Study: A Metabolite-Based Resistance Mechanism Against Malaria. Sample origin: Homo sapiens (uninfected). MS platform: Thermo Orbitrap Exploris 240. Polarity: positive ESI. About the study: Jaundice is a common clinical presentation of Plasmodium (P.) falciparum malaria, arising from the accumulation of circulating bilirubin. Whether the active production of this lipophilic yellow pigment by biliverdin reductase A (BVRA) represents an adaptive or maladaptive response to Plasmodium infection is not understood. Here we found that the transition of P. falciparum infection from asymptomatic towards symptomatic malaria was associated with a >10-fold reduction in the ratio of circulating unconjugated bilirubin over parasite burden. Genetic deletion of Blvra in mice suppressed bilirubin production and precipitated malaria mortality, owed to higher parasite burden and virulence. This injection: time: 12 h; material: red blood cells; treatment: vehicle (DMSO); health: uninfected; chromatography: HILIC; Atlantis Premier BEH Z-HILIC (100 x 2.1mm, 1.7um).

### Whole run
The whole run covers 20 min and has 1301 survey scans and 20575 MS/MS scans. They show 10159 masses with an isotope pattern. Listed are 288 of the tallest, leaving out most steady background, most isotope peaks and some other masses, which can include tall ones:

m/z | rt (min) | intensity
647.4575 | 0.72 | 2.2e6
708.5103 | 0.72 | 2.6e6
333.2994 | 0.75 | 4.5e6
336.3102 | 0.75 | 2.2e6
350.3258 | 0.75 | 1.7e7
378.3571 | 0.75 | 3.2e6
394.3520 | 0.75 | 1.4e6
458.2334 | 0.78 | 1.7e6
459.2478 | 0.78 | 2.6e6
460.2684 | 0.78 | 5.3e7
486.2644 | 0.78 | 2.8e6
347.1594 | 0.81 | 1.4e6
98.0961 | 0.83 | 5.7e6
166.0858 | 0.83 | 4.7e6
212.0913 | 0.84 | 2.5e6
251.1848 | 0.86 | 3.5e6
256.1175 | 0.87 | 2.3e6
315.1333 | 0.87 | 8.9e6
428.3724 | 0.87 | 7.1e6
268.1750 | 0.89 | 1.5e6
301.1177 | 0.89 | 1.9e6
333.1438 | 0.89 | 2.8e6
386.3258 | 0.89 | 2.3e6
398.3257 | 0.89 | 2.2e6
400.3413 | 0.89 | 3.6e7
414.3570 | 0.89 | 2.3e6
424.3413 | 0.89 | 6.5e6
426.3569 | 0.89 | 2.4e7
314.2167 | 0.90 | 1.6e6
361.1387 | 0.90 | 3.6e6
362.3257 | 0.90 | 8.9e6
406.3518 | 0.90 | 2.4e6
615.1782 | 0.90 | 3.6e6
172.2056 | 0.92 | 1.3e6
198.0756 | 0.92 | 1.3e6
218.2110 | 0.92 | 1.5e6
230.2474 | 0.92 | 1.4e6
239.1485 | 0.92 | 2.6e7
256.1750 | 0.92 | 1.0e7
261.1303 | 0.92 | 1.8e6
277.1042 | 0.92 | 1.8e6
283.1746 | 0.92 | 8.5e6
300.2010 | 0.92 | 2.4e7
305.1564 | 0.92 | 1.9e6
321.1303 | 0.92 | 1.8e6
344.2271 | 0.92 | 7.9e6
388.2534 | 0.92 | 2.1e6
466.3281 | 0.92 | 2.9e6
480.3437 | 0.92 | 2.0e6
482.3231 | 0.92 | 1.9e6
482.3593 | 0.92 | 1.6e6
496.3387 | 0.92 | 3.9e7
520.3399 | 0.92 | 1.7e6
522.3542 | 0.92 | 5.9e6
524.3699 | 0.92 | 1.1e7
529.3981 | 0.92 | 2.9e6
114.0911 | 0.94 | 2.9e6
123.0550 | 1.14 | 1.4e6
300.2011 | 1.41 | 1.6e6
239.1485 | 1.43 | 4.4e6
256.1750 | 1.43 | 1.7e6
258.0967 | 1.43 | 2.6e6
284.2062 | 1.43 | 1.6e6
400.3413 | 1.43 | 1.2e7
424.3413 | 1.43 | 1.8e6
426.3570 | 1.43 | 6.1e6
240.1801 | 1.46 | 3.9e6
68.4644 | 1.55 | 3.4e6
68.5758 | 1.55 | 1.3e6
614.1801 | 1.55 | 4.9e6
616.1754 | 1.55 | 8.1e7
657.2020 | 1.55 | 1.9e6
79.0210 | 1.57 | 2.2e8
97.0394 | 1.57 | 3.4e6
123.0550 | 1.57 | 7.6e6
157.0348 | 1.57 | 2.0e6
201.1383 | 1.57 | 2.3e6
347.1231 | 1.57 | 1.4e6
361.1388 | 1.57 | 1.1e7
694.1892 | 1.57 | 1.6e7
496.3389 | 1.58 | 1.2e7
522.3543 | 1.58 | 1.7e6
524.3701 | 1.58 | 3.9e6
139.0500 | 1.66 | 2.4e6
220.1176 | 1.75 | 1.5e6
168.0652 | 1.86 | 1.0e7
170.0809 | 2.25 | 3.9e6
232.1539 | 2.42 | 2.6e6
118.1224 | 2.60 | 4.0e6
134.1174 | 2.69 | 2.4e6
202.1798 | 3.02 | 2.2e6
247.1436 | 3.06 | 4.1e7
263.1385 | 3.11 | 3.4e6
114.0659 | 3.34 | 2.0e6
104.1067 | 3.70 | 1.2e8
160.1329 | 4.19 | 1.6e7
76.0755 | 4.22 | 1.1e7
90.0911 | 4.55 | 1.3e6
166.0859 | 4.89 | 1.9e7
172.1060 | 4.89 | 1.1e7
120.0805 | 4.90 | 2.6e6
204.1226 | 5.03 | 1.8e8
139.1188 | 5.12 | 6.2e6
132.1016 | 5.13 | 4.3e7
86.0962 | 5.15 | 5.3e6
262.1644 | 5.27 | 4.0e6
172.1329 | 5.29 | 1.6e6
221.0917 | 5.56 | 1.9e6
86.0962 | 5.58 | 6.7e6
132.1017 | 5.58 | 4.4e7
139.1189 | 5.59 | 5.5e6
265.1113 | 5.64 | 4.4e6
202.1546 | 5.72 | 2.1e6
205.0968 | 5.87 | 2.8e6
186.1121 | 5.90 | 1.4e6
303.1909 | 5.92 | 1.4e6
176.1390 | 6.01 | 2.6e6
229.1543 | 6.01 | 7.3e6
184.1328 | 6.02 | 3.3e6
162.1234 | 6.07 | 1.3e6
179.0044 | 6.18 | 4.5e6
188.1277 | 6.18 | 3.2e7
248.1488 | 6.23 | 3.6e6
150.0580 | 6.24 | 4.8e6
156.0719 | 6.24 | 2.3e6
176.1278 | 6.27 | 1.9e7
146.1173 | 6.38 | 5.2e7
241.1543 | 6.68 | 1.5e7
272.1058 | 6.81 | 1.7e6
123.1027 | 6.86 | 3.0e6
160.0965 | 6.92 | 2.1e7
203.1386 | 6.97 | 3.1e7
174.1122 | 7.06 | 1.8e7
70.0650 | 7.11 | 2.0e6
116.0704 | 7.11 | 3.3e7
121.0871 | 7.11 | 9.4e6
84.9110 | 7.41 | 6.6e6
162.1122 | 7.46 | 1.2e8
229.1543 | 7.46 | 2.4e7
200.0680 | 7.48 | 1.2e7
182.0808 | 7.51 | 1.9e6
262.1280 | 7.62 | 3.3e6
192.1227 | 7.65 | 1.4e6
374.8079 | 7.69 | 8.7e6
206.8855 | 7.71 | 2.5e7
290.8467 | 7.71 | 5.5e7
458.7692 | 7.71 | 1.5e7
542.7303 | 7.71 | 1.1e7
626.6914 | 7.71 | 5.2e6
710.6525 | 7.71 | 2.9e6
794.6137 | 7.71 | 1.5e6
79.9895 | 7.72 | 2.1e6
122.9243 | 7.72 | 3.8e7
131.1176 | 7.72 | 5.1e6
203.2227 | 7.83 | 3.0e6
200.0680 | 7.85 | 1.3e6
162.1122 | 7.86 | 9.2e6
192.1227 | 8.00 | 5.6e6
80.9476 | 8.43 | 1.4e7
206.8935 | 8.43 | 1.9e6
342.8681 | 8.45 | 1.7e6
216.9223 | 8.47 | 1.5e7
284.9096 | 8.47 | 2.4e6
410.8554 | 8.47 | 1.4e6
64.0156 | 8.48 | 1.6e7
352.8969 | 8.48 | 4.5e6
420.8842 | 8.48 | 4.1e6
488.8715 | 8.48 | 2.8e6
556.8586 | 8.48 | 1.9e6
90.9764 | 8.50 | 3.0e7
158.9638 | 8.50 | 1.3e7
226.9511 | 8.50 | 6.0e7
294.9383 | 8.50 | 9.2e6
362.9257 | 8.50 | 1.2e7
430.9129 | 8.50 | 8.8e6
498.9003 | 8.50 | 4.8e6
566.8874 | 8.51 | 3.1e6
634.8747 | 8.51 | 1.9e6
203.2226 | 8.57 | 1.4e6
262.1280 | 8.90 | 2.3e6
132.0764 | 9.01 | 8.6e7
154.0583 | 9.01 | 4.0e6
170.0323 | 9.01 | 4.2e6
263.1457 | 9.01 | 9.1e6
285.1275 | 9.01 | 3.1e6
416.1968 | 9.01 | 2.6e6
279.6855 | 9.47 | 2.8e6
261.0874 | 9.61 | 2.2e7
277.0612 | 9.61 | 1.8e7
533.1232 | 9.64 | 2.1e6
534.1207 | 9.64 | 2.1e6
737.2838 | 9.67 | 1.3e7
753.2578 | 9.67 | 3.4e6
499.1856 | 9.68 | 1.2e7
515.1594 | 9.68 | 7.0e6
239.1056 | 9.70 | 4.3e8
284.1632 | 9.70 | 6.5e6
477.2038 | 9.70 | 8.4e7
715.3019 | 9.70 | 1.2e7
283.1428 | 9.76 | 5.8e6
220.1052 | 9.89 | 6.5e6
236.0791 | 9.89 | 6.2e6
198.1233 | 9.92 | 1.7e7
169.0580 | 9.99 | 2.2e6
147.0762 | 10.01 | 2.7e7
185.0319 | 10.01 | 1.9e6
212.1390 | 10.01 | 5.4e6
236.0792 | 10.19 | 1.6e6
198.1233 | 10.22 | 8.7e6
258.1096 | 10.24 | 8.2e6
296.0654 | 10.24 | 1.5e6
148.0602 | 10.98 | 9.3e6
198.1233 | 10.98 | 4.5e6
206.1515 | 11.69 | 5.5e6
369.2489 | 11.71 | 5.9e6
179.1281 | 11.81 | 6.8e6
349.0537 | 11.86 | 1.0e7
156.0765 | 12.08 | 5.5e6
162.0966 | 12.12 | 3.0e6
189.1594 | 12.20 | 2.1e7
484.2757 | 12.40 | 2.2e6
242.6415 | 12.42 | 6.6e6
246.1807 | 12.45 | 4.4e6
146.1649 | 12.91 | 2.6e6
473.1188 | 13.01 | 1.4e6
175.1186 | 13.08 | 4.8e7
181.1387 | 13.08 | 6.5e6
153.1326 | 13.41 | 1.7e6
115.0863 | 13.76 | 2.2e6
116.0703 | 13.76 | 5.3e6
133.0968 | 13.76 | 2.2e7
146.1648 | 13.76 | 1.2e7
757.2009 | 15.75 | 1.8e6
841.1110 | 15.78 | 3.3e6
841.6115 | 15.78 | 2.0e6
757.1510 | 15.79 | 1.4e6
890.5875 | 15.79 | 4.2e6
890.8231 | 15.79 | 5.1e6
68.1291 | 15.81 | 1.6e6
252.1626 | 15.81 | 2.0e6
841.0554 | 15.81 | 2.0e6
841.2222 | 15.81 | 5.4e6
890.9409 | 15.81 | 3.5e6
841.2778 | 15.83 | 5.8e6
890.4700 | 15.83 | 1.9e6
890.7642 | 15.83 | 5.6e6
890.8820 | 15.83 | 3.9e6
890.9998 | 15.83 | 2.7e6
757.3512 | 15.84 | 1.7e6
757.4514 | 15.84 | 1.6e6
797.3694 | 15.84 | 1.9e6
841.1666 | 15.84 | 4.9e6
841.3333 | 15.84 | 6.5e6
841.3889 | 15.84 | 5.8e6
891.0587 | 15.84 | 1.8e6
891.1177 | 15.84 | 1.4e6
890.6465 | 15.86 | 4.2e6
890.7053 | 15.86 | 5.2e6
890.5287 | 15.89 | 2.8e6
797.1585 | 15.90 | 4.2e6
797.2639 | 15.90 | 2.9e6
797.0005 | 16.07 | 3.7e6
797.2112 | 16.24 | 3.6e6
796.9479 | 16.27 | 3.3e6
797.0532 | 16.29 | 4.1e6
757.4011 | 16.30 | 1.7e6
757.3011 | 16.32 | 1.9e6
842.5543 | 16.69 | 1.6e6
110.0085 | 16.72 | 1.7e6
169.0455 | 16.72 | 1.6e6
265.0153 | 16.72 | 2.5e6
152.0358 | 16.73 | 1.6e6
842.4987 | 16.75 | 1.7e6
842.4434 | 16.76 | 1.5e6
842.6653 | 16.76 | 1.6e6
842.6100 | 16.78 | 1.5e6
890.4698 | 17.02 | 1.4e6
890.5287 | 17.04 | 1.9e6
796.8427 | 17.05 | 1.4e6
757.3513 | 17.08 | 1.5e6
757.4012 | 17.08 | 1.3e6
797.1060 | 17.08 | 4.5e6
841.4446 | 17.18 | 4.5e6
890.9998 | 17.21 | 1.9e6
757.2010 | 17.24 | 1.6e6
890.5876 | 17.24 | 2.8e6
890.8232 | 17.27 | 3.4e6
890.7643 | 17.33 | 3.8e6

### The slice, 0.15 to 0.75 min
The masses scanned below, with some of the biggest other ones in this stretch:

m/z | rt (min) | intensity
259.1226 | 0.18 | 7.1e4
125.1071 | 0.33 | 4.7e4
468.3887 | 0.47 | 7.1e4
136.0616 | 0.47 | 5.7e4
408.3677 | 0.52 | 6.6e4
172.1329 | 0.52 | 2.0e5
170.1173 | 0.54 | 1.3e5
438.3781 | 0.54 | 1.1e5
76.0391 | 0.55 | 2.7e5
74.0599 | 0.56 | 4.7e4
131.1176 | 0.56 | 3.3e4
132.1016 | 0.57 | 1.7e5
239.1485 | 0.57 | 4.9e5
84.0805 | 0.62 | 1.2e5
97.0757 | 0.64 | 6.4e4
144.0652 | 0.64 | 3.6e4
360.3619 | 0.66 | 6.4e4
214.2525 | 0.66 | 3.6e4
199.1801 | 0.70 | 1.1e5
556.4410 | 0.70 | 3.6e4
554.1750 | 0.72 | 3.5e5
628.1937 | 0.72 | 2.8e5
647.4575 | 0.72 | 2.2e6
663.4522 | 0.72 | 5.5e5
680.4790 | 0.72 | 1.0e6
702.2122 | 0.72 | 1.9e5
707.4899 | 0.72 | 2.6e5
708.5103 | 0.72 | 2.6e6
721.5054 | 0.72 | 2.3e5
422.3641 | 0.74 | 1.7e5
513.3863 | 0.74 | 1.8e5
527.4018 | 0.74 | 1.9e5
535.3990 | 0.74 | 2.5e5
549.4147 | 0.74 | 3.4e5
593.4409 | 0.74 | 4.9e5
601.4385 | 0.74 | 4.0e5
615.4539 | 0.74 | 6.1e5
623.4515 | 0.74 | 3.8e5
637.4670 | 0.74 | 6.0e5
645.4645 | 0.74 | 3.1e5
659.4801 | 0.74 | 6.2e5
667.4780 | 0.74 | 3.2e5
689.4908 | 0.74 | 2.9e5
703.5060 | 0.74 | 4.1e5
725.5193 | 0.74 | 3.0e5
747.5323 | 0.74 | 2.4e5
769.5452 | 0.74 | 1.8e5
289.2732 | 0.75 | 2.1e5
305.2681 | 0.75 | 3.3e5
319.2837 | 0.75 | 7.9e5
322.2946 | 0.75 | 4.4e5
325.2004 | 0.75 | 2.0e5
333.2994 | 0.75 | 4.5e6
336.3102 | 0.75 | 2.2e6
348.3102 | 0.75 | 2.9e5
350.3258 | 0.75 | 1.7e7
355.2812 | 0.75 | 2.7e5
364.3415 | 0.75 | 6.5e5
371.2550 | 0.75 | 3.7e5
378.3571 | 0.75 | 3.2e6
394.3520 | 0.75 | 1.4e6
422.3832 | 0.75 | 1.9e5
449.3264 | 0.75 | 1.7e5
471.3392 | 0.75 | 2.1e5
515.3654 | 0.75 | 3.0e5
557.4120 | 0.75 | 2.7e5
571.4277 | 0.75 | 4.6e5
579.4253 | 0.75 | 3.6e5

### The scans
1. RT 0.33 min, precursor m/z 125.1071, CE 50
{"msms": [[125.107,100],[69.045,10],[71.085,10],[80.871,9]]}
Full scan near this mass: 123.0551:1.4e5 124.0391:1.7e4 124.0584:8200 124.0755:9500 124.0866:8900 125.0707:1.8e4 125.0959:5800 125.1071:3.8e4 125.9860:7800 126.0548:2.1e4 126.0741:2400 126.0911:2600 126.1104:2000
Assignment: Fragments: 71.085 C5H11+, 69.045 C3H5N2+. Ion formula C7H13N2+; adduct and structure open. (p = 0.98)

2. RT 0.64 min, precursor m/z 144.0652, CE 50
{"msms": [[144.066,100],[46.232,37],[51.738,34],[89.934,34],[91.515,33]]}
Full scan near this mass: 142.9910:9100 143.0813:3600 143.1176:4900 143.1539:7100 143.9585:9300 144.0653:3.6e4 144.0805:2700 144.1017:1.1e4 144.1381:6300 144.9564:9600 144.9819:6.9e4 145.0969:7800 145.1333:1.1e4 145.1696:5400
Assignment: Ion formula C6H10NO3+; adduct and structure open. A better scan would help confirm this. Much of the strong signal is not assigned to this ion.

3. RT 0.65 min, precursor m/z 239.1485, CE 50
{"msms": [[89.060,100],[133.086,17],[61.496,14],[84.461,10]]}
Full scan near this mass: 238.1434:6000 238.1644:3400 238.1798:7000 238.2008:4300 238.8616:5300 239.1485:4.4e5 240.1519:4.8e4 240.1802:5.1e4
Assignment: Tentatively pentaethylene glycol, OCCOCCOCCOCCOCCO (C10H22O6, [M+H]+). A better scan would help confirm this. (p = 0.61).
Chance of each structure for C10H22O6 [M+H]+:
  pentaethylene glycol, OCCOCCOCCOCCOCCO 61%
  none of these 39%

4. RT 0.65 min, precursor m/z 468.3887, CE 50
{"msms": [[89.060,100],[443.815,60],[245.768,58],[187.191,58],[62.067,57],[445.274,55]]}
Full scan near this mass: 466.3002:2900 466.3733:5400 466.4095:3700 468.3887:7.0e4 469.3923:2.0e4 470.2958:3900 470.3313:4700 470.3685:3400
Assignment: Ion formula probably C24H54NO7+. A better scan would help confirm this. Much of the strong signal is not assigned to this ion.

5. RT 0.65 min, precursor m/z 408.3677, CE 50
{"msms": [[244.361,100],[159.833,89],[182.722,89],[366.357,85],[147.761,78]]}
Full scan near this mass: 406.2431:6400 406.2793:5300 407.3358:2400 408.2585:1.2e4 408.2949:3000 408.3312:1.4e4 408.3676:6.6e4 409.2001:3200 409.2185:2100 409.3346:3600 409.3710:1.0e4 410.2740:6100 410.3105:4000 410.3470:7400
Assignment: Ion formula probably C22H50NO5+. A better scan would help confirm this. Much of the strong signal is not assigned to this ion.

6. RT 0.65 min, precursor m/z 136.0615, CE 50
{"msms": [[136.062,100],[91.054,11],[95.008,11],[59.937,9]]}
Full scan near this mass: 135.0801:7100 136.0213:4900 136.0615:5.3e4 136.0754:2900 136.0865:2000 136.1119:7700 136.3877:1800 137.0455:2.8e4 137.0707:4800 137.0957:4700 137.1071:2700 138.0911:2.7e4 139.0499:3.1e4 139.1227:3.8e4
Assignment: Ion formula probably C5H6N5+.

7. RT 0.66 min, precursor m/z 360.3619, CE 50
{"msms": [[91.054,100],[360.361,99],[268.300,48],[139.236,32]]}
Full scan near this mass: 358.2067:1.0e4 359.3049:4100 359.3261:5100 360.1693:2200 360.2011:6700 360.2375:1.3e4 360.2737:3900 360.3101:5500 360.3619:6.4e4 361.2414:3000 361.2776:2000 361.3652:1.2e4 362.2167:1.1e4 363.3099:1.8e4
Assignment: Assigned product ions: 268.300 C18H38N+, 91.054 C7H7+. Cetalkonium, CCCCCCCCCCCCCCCC[N+](C)(C)Cc1ccccc1 or a close isomer (C25H46N, [M]+). (p = 0.95).
Chance of each structure for C25H46N [M]+:
  Cetalkonium, CCCCCCCCCCCCCCCC[N+](C)(C)Cc1ccccc1 47%
  none of these 53%

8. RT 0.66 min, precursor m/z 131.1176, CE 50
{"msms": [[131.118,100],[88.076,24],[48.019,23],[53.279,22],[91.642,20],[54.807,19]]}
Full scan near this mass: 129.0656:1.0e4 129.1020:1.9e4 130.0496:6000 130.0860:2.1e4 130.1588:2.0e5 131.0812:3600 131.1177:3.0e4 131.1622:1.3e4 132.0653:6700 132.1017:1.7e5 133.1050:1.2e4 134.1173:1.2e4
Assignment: Ion formula C6H15N2O+; adduct and structure open. A better scan would help confirm this.

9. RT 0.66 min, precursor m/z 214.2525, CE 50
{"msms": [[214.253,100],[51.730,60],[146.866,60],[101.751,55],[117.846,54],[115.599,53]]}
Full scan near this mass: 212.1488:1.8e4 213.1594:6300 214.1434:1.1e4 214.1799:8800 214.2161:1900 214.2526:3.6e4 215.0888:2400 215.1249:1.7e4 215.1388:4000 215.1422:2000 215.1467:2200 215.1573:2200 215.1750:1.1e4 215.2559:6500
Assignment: Ion formula probably C14H32N+. A better scan would help confirm this. Much of the strong signal is not assigned to this ion.

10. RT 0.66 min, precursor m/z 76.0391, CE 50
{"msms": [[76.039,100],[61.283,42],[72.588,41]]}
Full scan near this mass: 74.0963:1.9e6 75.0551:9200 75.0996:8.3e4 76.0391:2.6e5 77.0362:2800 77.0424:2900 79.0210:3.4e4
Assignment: Ion formula probably C2H6NO2+. A better scan would help confirm this.

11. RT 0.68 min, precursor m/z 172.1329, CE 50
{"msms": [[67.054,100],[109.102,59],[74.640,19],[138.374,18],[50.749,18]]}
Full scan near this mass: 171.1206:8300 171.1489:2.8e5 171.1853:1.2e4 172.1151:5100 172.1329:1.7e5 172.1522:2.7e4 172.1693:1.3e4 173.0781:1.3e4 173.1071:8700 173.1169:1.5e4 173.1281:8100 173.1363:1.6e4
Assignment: Fragments: 109.102 C8H13+, 67.054 C5H7+. Ion formula C9H18NO2+; adduct and structure open. (p = 1.00)

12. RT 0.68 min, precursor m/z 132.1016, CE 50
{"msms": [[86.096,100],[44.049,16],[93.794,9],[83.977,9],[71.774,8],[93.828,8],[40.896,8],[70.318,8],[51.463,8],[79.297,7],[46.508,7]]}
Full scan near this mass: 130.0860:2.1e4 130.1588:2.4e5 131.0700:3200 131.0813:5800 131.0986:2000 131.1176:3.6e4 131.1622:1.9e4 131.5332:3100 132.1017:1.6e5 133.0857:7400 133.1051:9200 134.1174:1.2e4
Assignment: Fragment formulas: 86.096 C5H12N+, 44.049 C2H6N+. C6H14NO2+; most likely C6H13NO2 as [M+H]+. No structure assigned. (p = 0.85) Likely class: Carboxylic acids and derivatives.

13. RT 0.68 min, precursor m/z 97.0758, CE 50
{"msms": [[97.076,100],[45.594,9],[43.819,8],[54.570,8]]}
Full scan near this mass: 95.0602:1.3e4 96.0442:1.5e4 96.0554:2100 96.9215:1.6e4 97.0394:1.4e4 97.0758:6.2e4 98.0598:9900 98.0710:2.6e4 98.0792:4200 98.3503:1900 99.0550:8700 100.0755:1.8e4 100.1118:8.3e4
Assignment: Ion formula C5H9N2+; adduct and structure open. A better scan would help confirm this.

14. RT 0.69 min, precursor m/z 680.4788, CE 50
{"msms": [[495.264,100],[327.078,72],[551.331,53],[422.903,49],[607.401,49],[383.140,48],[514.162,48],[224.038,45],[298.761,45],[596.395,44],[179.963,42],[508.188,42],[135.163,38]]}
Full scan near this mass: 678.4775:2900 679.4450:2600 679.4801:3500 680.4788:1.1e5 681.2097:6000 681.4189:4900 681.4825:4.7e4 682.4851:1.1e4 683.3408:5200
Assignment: Ion formula C42H67NO4P+; adduct and structure open. A better scan would help confirm this.

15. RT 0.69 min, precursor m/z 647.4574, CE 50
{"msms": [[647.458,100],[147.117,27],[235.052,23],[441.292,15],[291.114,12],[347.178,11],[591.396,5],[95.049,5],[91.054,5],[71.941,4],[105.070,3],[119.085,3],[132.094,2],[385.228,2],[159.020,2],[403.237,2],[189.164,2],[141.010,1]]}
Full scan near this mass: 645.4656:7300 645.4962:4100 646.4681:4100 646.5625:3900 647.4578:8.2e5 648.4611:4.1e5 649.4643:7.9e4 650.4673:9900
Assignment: Fragment formulas: 347.178 C20H28O3P+, 291.114 C16H20O3P+, 235.052 C12H12O3P+, 147.117 C11H15+. Tentatively Irgafos 168, CC(C)(C)c1ccc(OP(Oc2ccc(C(C)(C)C)cc2C(C)(C)C)Oc2ccc(C(C)(C)C)cc2C(C)(C)C)c(C(C)(C)C)c1 (C42H63O3P, [M+H]+). (p = 0.59). Likely class: Benzene and substituted derivatives.
Chance of each structure for C42H63O3P [M+H]+:
  Irgafos 168, CC(C)(C)c1ccc(OP(Oc2ccc(C(C)(C)C)cc2C(C)(C)C)Oc2ccc(C(C)(C)C)cc2C(C)(C)C)c(C(C)(C)C)c1 59%
  tris(3,5-ditert-butylphenyl) phosphite, CC(C)(C)c1cc(OP(Oc2cc(C(C)(C)C)cc(C(C)(C)C)c2)Oc2cc(C(C)(C)C)cc(C(C)(C)C)c2)cc(C(C)(C)C)c1 3%
  tris(2,5-ditert-butylphenyl) phosphite, CC(C)(C)c1ccc(C(C)(C)C)c(OP(Oc2cc(C(C)(C)C)ccc2C(C)(C)C)Oc2cc(C(C)(C)C)ccc2C(C)(C)C)c1 3%
  none of these 35%

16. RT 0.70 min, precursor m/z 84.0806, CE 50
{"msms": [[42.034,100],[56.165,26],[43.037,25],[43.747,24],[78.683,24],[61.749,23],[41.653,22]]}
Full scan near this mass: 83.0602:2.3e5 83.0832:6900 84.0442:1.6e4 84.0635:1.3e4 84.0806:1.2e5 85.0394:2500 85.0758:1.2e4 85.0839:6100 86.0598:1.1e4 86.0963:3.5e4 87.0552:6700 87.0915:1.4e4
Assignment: Ion formula C5H10N+; adduct and structure open. Possibly formed in the source.

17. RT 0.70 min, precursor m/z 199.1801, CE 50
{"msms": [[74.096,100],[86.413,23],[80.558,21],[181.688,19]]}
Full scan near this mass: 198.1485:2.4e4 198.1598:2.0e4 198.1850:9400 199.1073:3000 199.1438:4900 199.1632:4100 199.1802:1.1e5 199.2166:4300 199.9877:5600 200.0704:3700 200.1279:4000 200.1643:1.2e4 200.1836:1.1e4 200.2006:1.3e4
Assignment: C11H23N2O+; most likely C11H22N2O as [M+H]+. No structure assigned. A better scan would help confirm this. (p = 0.79).
Chance of each structure for C11H22N2O [M+H]+:
  3-cyclohexyl-1,1-diethylurea, CCN(CC)C(=O)NC1CCCCC1 34%
  none of these 66%

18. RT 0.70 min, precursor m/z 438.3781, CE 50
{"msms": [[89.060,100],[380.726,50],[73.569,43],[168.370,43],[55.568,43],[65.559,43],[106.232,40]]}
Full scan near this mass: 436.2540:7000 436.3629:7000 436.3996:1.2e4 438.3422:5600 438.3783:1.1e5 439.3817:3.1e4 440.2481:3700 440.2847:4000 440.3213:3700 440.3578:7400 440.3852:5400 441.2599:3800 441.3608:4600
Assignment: Ion formula C23H52NO6+; adduct and structure open. A better scan would help confirm this. Much of the strong signal is not assigned to this ion.

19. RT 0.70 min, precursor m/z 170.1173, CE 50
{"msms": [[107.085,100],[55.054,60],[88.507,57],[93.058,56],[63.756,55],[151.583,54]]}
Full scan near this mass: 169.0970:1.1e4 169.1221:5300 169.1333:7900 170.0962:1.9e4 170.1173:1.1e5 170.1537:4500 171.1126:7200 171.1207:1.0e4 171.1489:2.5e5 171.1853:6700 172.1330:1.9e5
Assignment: Assigned ions: 107.085 C8H11+, 55.054 C4H7+. Ion formula C9H16NO2+; adduct and structure open. (p = 0.99)

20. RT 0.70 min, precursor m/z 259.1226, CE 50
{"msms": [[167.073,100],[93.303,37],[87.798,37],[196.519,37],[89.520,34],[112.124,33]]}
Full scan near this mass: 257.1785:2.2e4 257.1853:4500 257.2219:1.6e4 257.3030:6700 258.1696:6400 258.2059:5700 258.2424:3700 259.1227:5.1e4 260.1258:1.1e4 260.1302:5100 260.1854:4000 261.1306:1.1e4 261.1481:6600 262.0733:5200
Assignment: Ion formula probably C18H15N2+. A better scan would help confirm this. Much of the strong signal is not assigned to this ion.

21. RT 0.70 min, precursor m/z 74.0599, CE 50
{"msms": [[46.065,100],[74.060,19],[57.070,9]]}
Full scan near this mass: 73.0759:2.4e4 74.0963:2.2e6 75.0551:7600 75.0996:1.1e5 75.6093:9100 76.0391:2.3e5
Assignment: C3H8NO+; most likely C3H7NO as [M+H]+. No structure assigned. (p = 0.98) The spectrum may be mixed.
Chance of each structure for C3H7NO [M+H]+:
  Dimethylformamide, CN(C)C=O 49%
  N-Methylacetamide, CNC(C)=O 11%
  none of these 40%

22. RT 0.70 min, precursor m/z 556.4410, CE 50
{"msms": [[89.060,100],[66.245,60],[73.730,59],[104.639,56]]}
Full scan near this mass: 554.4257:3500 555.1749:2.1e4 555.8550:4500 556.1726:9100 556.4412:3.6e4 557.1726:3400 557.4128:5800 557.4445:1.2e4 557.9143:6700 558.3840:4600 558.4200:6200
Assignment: Ion formula C28H62NO9+; adduct and structure open. A better scan would help confirm this. Much of the strong signal is not assigned to this ion.

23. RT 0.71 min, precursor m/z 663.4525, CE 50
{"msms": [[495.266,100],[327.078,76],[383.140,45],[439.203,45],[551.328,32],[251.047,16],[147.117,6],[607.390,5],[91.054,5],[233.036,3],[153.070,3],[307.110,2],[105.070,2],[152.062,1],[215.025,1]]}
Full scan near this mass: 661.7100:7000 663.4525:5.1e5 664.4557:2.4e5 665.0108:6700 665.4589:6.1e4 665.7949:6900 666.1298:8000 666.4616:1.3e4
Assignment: Fragments: 551.328 C34H48O4P+, 495.266 C30H40O4P+, 439.203 C26H32O4P+, 383.140 C22H24O4P+, 327.078 C18H16O4P+, 251.047 C12H12O4P+. [M+H]+ of C42H63O4P; probably Tris(2,4-di-tert-butylphenyl)phosphate, CC(C)(C)c1ccc(OP(=O)(Oc2ccc(C(C)(C)C)cc2C(C)(C)C)Oc2ccc(C(C)(C)C)cc2C(C)(C)C)c(C(C)(C)C)c1 or a near isomer. (p = 0.79).
Chance of each structure for C42H63O4P [M+H]+:
  Tris(2,4-di-tert-butylphenyl)phosphate, CC(C)(C)c1ccc(OP(=O)(Oc2ccc(C(C)(C)C)cc2C(C)(C)C)Oc2ccc(C(C)(C)C)cc2C(C)(C)C)c(C(C)(C)C)c1 46%
  tris(3,5-ditert-butylphenyl) phosphate, CC(C)(C)c1cc(OP(=O)(Oc2cc(C(C)(C)C)cc(C(C)(C)C)c2)Oc2cc(C(C)(C)C)cc(C(C)(C)C)c2)cc(C(C)(C)C)c1 5%
  tris[2-(2,4,4-trimethylpentan-2-yl)phenyl] phosphate, CC(C)(C)CC(C)(C)c1ccccc1OP(=O)(Oc1ccccc1C(C)(C)CC(C)(C)C)Oc1ccccc1C(C)(C)CC(C)(C)C 5%
  none of these 44%

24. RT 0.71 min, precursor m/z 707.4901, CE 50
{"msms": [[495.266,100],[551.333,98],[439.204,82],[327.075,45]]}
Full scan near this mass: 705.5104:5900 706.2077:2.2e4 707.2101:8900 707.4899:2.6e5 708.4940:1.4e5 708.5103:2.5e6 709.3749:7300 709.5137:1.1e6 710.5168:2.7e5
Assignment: Ion formula probably C35H72NaO12+. This ion alone may not settle the call. Much of the strong signal is not assigned to this ion.

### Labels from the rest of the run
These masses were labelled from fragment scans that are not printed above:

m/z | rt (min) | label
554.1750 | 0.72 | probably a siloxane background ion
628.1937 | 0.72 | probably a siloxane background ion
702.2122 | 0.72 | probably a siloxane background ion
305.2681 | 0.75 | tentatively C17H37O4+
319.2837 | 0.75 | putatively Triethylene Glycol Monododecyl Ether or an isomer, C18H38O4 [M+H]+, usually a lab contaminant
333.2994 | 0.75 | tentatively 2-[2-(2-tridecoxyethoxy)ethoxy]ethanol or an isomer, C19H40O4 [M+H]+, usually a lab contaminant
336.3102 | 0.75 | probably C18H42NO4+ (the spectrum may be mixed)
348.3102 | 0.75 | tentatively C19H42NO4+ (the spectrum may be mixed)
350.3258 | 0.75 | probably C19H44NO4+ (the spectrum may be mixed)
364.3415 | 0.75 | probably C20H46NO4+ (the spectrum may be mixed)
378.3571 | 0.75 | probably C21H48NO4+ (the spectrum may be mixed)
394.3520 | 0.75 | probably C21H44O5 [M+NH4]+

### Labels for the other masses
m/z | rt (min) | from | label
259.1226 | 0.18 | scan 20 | tentatively C18H15N2+ (the spectrum may be mixed)
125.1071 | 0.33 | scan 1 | C7H13N2+
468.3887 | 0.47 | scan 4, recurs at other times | tentatively C24H54NO7+ (the spectrum may be mixed) (perhaps background, or a peak's tail)
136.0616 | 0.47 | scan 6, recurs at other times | tentatively C5H6N5+ (perhaps background, or a peak's tail)
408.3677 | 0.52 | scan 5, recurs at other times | tentatively C22H50NO5+ (the spectrum may be mixed) (perhaps background, or a peak's tail)
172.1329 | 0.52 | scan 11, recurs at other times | C9H18NO2+ (perhaps background, or a peak's tail)
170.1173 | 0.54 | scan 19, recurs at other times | C9H16NO2+ (perhaps background, or a peak's tail)
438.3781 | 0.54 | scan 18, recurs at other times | probably C23H52NO6+ (the spectrum may be mixed) (perhaps background, or a peak's tail)
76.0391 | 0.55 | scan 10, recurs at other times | tentatively C2H6NO2+ (perhaps background, or a peak's tail)
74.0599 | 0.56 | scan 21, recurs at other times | probably C3H7NO [M+H]+ (the spectrum may be mixed) (perhaps background, or a peak's tail)
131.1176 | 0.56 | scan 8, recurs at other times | probably C6H15N2O+ (perhaps background, or a peak's tail)
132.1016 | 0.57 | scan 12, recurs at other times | probably C6H13NO2 [M+H]+ (perhaps background, or a peak's tail)
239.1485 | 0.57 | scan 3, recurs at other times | tentatively pentaethylene glycol, C10H22O6 [M+H]+, usually a lab contaminant (perhaps background, or a peak's tail)
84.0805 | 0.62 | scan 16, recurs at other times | probably C5H10N+ (perhaps background, or a peak's tail)
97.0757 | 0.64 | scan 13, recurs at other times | probably C5H9N2+ (perhaps background, or a peak's tail)
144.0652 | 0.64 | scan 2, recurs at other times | probably C6H10NO3+ (the spectrum may be mixed) (perhaps background, or a peak's tail)
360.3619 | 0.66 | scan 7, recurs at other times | Cetalkonium or an isomer, C25H46N [M]+, usually a lab contaminant (perhaps background, or a peak's tail)
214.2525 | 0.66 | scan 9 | tentatively C14H32N+ (the spectrum may be mixed)
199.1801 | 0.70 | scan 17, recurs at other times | probably C11H22N2O [M+H]+ (perhaps background, or a peak's tail)
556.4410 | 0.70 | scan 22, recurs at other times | probably C28H62NO9+ (the spectrum may be mixed) (perhaps background, or a peak's tail)
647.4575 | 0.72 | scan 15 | tentatively Irgafos 168, C42H63O3P [M+H]+, usually a lab contaminant
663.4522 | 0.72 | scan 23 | likely Tris(2,4-di-tert-butylphenyl)phosphate or an isomer, C42H63O4P [M+H]+, usually a lab contaminant
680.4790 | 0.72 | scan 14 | probably C42H67NO4P+
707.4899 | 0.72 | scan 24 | tentatively C35H72NaO12+ (the spectrum may be mixed)
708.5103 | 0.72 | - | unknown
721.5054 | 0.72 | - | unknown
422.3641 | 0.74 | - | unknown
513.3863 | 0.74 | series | likely a PEG-type polymer or detergent, one of a series 44.026 Da apart in neutral mass
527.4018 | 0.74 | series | likely a PEG-type polymer or detergent, one of a series 44.026 Da apart in neutral mass
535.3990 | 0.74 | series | likely a PEG-type polymer or detergent, one of a series 44.026 Da apart in neutral mass
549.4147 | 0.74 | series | likely a PEG-type polymer or detergent, one of a series 44.026 Da apart in neutral mass
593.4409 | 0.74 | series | likely a PEG-type polymer or detergent, one of a series 44.026 Da apart in neutral mass
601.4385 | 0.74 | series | likely a PEG-type polymer or detergent, one of a series 44.026 Da apart in neutral mass
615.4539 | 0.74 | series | likely a PEG-type polymer or detergent, one of a series 44.026 Da apart in neutral mass
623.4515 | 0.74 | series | likely a PEG-type polymer or detergent, one of a series 44.026 Da apart in neutral mass
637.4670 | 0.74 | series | likely a PEG-type polymer or detergent, one of a series 44.026 Da apart in neutral mass
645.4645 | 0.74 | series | likely a PEG-type polymer or detergent, one of a series 44.026 Da apart in neutral mass
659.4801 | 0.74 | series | likely a PEG-type polymer or detergent, one of a series 44.026 Da apart in neutral mass
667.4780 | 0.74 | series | likely a PEG-type polymer or detergent, one of a series 44.026 Da apart in neutral mass
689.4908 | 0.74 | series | likely a PEG-type polymer or detergent, one of a series 44.026 Da apart in neutral mass
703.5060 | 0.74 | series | likely a PEG-type polymer or detergent, one of a series 44.026 Da apart in neutral mass
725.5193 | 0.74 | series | likely a PEG-type polymer or detergent, one of a series 44.026 Da apart in neutral mass
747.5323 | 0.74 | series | likely a PEG-type polymer or detergent, one of a series 44.026 Da apart in neutral mass
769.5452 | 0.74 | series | likely a PEG-type polymer or detergent, one of a series 44.026 Da apart in neutral mass
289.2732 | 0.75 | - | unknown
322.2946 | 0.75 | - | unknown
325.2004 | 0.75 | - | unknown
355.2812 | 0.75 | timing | probably [M+Na]+ of the molecule that gives 333.2994 (tentatively 2-[2-(2-tridecoxyethoxy)ethoxy]ethanol or an isomer), usually a lab contaminant
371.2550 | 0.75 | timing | probably [M+K]+ of the molecule that gives 333.2994 (tentatively 2-[2-(2-tridecoxyethoxy)ethoxy]ethanol or an isomer), usually a lab contaminant
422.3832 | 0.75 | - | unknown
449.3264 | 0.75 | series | likely a PEG-type polymer or detergent, one of a series 44.026 Da apart in neutral mass
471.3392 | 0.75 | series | likely a PEG-type polymer or detergent, one of a series 44.026 Da apart in neutral mass
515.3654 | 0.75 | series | likely a PEG-type polymer or detergent, one of a series 44.026 Da apart in neutral mass
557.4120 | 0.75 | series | likely a PEG-type polymer or detergent, one of a series 44.026 Da apart in neutral mass
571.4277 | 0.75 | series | likely a PEG-type polymer or detergent, one of a series 44.026 Da apart in neutral mass
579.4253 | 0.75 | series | likely a PEG-type polymer or detergent, one of a series 44.026 Da apart in neutral mass

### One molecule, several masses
- At 0.75 min, 3 masses probably come from one molecule, tentatively 2-[2-(2-tridecoxyethoxy)ethoxy]ethanol or an isomer (C19H40O4), usually a lab contaminant: 333.2994 [M+H]+, 355.2812 [M+Na]+ and 371.2550 [M+K]+.